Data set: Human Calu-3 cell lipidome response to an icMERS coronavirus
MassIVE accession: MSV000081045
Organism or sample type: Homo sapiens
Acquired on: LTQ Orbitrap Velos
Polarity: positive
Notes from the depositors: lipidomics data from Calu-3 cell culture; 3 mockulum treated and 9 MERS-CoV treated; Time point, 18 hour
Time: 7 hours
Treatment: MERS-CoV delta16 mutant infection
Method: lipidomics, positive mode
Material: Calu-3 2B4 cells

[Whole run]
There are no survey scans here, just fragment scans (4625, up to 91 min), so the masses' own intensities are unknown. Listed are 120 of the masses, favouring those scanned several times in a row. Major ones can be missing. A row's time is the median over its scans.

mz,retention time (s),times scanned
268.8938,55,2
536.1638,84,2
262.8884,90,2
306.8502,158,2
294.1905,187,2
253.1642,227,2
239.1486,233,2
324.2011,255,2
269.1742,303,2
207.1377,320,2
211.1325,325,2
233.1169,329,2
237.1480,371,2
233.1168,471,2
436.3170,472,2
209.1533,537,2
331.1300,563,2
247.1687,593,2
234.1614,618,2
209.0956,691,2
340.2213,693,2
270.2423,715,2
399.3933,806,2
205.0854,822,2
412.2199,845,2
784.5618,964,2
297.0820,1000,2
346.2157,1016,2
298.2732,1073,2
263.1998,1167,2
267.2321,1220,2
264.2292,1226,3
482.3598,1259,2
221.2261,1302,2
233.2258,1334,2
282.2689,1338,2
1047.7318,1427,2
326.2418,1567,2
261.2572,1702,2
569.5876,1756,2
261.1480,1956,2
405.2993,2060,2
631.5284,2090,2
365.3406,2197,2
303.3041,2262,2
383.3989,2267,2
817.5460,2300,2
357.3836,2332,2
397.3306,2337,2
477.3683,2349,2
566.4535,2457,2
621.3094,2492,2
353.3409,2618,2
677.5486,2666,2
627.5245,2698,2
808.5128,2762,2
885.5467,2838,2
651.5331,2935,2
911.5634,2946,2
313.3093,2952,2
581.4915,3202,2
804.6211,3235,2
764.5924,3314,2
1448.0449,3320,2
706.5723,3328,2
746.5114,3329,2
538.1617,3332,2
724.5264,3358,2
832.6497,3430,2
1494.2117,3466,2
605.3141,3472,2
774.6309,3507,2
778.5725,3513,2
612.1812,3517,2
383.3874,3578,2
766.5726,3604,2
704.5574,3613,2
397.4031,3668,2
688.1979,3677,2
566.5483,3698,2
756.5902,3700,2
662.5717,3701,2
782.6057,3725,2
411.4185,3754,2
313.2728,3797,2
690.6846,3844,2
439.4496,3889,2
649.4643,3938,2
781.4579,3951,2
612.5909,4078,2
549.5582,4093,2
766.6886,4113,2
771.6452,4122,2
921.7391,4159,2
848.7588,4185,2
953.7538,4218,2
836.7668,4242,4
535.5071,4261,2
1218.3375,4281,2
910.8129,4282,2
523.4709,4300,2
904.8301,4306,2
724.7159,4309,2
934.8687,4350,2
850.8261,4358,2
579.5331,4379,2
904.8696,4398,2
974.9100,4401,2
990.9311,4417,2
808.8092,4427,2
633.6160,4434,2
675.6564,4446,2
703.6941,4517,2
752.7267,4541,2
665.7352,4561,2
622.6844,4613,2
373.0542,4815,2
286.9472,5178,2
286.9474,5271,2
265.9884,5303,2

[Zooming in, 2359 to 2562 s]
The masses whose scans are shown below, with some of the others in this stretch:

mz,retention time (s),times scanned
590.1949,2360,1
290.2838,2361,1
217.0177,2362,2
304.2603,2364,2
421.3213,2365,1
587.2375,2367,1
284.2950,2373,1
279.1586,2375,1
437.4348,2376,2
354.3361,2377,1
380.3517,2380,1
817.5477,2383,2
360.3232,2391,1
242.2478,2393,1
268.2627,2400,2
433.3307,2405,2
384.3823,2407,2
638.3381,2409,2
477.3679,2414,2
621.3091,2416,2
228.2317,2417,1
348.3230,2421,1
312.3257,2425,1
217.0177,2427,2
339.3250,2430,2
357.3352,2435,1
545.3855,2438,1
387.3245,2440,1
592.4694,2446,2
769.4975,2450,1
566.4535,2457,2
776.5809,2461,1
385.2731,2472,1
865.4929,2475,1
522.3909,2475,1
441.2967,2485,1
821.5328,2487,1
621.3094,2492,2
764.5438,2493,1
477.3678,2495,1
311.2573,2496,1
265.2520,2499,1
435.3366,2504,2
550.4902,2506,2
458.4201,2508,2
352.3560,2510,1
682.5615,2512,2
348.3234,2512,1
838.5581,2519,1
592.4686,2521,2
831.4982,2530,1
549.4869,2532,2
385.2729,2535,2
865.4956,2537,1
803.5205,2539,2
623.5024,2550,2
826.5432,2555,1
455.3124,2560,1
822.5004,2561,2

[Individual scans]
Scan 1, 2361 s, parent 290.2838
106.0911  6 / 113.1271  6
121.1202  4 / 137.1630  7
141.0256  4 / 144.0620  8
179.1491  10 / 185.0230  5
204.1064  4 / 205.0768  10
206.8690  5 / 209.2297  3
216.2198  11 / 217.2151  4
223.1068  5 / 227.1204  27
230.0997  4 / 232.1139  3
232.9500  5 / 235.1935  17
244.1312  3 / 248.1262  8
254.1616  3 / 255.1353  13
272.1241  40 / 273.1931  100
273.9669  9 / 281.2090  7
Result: Ion formula probably C20H36N+. This scan alone may not settle the call. Some main peaks are unassigned, so the spectrum may be mixed.

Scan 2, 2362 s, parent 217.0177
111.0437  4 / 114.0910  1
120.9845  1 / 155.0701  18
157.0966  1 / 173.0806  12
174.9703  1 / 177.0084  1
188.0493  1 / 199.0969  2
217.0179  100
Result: Small ions: 111.0437 C6H7O2+.

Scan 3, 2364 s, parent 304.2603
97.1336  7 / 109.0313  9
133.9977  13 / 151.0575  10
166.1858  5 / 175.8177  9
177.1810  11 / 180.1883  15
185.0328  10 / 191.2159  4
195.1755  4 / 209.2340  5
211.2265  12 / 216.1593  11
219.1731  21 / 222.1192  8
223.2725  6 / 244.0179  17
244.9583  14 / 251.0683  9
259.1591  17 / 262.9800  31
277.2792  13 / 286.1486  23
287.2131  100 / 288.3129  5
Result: Ion formula C18H35NNaO+; adduct and structure open. This ion alone may not settle the call. Some main peaks are unassigned, so the spectrum may be mixed.

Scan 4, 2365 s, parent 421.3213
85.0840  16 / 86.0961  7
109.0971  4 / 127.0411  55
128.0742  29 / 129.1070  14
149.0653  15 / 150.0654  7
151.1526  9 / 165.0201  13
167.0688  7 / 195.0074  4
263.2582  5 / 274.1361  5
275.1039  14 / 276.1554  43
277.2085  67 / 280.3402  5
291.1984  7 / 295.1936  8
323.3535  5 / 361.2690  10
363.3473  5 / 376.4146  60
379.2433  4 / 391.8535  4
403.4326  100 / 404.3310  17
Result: Small ions: 150.0654 C7H8N3O+, 86.0961 C5H12N+.

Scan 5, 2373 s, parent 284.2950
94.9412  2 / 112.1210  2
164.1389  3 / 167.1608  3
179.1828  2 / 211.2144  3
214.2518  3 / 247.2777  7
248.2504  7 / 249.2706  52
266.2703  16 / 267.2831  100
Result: Ion formula probably C18H38NO+. This scan alone may not settle the call. Some main peaks are unassigned, so the spectrum may be mixed.

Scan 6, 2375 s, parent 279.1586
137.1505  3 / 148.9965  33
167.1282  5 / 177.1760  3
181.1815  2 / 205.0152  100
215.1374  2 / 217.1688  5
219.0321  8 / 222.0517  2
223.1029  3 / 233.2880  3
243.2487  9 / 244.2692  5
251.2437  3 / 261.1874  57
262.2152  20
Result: Ion formula C16H23O4+; adduct and structure open. This scan alone may not settle the call. Some main peaks are unassigned, so the spectrum may be mixed.

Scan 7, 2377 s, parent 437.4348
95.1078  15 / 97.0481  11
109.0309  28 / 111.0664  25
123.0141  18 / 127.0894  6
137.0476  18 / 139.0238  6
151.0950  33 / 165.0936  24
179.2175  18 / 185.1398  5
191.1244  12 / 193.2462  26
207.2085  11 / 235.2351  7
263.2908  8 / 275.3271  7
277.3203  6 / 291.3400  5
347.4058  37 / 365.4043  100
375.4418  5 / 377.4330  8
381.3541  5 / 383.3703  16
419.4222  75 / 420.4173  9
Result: Ion formula C29H57O2+; adduct and structure open. This scan alone may not settle the call. Some main peaks are unassigned, so the spectrum may be mixed.

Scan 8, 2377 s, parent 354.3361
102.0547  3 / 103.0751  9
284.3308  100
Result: Likely formula C22H43NO2 ([M+H]+, ion C22H44NO2+). (p = 0.73)

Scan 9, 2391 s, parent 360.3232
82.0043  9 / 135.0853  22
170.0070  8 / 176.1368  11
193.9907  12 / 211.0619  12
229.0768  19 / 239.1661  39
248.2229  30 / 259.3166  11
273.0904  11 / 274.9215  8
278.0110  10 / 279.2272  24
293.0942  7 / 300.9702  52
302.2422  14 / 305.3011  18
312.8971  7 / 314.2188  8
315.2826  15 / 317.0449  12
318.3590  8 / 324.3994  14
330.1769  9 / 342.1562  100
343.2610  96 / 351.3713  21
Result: Ion formula C22H43NNaO+; adduct and structure open. This ion alone may not settle the call. Some main peaks are unassigned, so the spectrum may be mixed.

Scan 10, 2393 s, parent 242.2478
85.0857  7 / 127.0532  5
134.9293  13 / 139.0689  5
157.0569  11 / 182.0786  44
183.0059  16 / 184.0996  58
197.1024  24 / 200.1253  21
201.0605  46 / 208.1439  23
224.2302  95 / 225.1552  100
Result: Ion formula probably C15H32NO+. This scan alone may not settle the call. Some main peaks are unassigned, so the spectrum may be mixed.

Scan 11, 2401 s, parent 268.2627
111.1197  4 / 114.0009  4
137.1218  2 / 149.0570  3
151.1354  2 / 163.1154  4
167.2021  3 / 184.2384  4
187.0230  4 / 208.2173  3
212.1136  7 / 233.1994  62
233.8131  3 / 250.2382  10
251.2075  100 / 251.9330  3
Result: Ion formula C17H34NO+; adduct and structure open. This scan alone may not settle the call. Some main peaks are unassigned, so the spectrum may be mixed.

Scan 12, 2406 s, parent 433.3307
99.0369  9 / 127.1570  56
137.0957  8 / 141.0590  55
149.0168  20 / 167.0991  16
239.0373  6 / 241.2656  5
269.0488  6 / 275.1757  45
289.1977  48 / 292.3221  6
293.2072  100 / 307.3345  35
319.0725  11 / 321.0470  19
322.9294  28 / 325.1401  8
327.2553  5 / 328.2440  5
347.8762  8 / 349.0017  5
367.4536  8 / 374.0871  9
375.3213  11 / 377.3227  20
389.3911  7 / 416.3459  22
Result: Ion formula probably C27H45O4+. This scan alone may not settle the call. Some main peaks are unassigned, so the spectrum may be mixed.

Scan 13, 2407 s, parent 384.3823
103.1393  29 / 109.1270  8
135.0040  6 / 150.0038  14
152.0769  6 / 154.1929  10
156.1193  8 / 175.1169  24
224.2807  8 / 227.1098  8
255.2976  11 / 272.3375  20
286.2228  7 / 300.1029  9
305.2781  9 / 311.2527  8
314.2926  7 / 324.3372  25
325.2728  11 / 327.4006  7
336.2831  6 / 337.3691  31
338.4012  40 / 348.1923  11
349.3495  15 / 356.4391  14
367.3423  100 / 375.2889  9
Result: Ion formula C24H50NO2+; adduct and structure open. Some main peaks are unassigned, so the spectrum may be mixed.

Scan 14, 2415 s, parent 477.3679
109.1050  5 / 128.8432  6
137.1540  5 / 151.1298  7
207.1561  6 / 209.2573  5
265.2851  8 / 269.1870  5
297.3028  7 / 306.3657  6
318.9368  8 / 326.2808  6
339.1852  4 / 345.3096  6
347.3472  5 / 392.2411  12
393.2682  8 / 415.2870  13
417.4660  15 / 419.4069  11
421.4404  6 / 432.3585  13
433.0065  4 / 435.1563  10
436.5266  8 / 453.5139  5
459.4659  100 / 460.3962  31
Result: Ion formula probably C28H49N2O4+. This scan alone may not settle the call. Some main peaks are unassigned, so the spectrum may be mixed.

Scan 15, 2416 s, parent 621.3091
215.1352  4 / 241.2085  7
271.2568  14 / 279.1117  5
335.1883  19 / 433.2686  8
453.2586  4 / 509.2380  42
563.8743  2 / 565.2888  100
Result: Ion formula C33H51O7P2+; adduct and structure open. This scan alone may not settle the call.

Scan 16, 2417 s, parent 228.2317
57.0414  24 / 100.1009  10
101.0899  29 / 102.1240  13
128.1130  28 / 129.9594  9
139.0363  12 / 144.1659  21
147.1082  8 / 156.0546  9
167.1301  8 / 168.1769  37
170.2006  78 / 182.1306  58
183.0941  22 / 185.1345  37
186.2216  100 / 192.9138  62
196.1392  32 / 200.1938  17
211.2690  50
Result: Ion formula probably C14H30NO+. Some main peaks are unassigned, so the spectrum may be mixed.

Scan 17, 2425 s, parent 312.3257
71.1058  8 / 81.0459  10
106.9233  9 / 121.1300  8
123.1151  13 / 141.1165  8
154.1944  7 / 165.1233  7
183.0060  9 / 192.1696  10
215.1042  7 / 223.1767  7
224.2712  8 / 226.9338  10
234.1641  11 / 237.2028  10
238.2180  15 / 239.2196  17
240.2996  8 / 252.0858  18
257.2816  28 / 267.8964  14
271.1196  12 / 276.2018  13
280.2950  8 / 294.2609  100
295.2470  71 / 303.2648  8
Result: Ion formula probably C20H42NO+. This scan alone may not settle the call. Some main peaks are unassigned, so the spectrum may be mixed.

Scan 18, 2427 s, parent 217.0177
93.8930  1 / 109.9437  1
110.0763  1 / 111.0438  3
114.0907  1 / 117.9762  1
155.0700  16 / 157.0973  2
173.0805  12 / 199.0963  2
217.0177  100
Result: Small ions: 111.0438 C6H7O2+.

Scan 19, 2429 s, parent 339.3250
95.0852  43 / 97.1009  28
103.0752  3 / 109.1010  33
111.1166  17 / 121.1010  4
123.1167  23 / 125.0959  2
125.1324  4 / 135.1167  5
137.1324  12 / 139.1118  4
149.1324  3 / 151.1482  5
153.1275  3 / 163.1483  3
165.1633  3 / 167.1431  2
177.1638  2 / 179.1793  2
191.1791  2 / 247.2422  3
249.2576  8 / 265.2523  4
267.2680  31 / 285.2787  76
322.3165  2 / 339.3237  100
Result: Ion formula C22H43O2+; adduct and structure open. (p = 0.98)

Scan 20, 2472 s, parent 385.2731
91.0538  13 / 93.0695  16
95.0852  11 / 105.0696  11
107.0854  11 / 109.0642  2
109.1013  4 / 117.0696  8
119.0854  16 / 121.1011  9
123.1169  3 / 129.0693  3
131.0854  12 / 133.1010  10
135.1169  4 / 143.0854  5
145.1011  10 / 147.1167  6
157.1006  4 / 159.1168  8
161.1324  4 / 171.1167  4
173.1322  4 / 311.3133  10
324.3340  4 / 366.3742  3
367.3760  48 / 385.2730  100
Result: Ion formula C25H37O3+; adduct and structure open. (p = 1.00)

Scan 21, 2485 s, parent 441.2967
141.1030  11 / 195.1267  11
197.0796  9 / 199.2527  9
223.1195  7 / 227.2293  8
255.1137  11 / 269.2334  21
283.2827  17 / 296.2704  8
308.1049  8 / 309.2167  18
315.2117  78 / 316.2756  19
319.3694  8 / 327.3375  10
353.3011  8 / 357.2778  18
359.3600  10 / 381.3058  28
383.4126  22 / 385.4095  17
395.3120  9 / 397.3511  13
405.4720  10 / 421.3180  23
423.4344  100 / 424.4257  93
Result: Ion formula probably C26H42NaO4+. This scan alone may not settle the call.

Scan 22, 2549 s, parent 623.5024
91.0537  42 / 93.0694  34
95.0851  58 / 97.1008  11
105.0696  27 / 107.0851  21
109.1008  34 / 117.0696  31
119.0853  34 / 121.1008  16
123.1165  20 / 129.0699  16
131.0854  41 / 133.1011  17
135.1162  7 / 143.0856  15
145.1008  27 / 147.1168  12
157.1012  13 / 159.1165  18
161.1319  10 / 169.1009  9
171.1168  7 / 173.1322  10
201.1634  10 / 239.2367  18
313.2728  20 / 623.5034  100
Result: Likely formula C41H68O5 ([M+H-H2O]+, ion C41H67O4+). (p = 0.96)

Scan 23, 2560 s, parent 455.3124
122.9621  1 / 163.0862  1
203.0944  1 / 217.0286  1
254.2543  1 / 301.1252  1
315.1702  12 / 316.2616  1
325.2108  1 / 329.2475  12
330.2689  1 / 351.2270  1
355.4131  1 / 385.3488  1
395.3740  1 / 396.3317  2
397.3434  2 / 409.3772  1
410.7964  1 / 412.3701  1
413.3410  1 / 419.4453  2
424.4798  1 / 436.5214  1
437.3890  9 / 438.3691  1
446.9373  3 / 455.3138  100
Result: Ion formula probably C27H44NaO4+.

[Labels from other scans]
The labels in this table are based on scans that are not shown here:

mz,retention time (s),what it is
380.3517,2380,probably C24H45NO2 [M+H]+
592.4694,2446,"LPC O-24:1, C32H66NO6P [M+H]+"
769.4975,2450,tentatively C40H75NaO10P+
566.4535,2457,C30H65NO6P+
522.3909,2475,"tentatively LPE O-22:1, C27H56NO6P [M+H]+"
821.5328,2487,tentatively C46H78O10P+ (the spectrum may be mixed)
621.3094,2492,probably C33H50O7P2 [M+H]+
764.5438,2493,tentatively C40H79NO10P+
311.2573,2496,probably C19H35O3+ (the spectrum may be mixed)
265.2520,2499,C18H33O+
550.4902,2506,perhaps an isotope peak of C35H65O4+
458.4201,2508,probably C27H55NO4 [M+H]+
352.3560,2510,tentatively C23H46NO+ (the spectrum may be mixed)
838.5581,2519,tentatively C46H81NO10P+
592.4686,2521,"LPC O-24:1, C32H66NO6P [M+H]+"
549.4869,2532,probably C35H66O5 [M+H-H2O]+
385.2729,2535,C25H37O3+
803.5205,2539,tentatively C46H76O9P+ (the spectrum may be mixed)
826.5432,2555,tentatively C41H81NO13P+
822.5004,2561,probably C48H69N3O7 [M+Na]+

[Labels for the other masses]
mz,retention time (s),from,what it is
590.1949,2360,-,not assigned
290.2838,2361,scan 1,tentatively C20H36N+ (the spectrum may be mixed)
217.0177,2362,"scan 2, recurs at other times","not assigned (perhaps background, or a peak's tail)"
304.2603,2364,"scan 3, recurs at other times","probably C18H35NNaO+ (the spectrum may be mixed) (perhaps background, or a peak's tail)"
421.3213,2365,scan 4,not assigned
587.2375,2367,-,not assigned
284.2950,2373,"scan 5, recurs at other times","tentatively C18H38NO+ (the spectrum may be mixed) (perhaps background, or a peak's tail)"
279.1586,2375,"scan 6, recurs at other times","probably C16H23O4+ (the spectrum may be mixed) (perhaps background, or a peak's tail)"
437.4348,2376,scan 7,probably C29H57O2+ (the spectrum may be mixed)
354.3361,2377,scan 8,probably C22H43NO2 [M+H]+
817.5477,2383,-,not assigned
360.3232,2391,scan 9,probably C22H43NNaO+ (the spectrum may be mixed)
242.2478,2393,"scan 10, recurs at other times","tentatively C15H32NO+ (the spectrum may be mixed) (perhaps background, or a peak's tail)"
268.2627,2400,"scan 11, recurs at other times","probably C17H34NO+ (the spectrum may be mixed) (perhaps background, or a peak's tail)"
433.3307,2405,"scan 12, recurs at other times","tentatively C27H45O4+ (the spectrum may be mixed) (perhaps background, or a peak's tail)"
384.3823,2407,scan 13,probably C24H50NO2+ (the spectrum may be mixed)
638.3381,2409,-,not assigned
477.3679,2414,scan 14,tentatively C28H49N2O4+ (the spectrum may be mixed)
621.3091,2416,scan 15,probably C33H51O7P2+
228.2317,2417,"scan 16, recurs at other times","tentatively C14H30NO+ (the spectrum may be mixed) (perhaps background, or a peak's tail)"
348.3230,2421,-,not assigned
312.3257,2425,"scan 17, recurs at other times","tentatively C20H42NO+ (the spectrum may be mixed) (perhaps background, or a peak's tail)"
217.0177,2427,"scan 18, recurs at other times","not assigned (perhaps background, or a peak's tail)"
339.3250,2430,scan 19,C22H43O2+
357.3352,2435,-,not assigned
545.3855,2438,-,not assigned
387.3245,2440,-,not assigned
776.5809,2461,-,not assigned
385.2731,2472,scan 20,C25H37O3+
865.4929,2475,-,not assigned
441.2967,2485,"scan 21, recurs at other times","tentatively C26H42NaO4+ (perhaps background, or a peak's tail)"
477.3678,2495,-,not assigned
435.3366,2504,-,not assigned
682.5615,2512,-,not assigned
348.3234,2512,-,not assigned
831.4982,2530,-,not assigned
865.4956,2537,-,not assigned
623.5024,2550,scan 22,probably C41H68O5 [M+H-H2O]+
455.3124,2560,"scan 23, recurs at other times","tentatively C27H44NaO4+ (perhaps background, or a peak's tail)"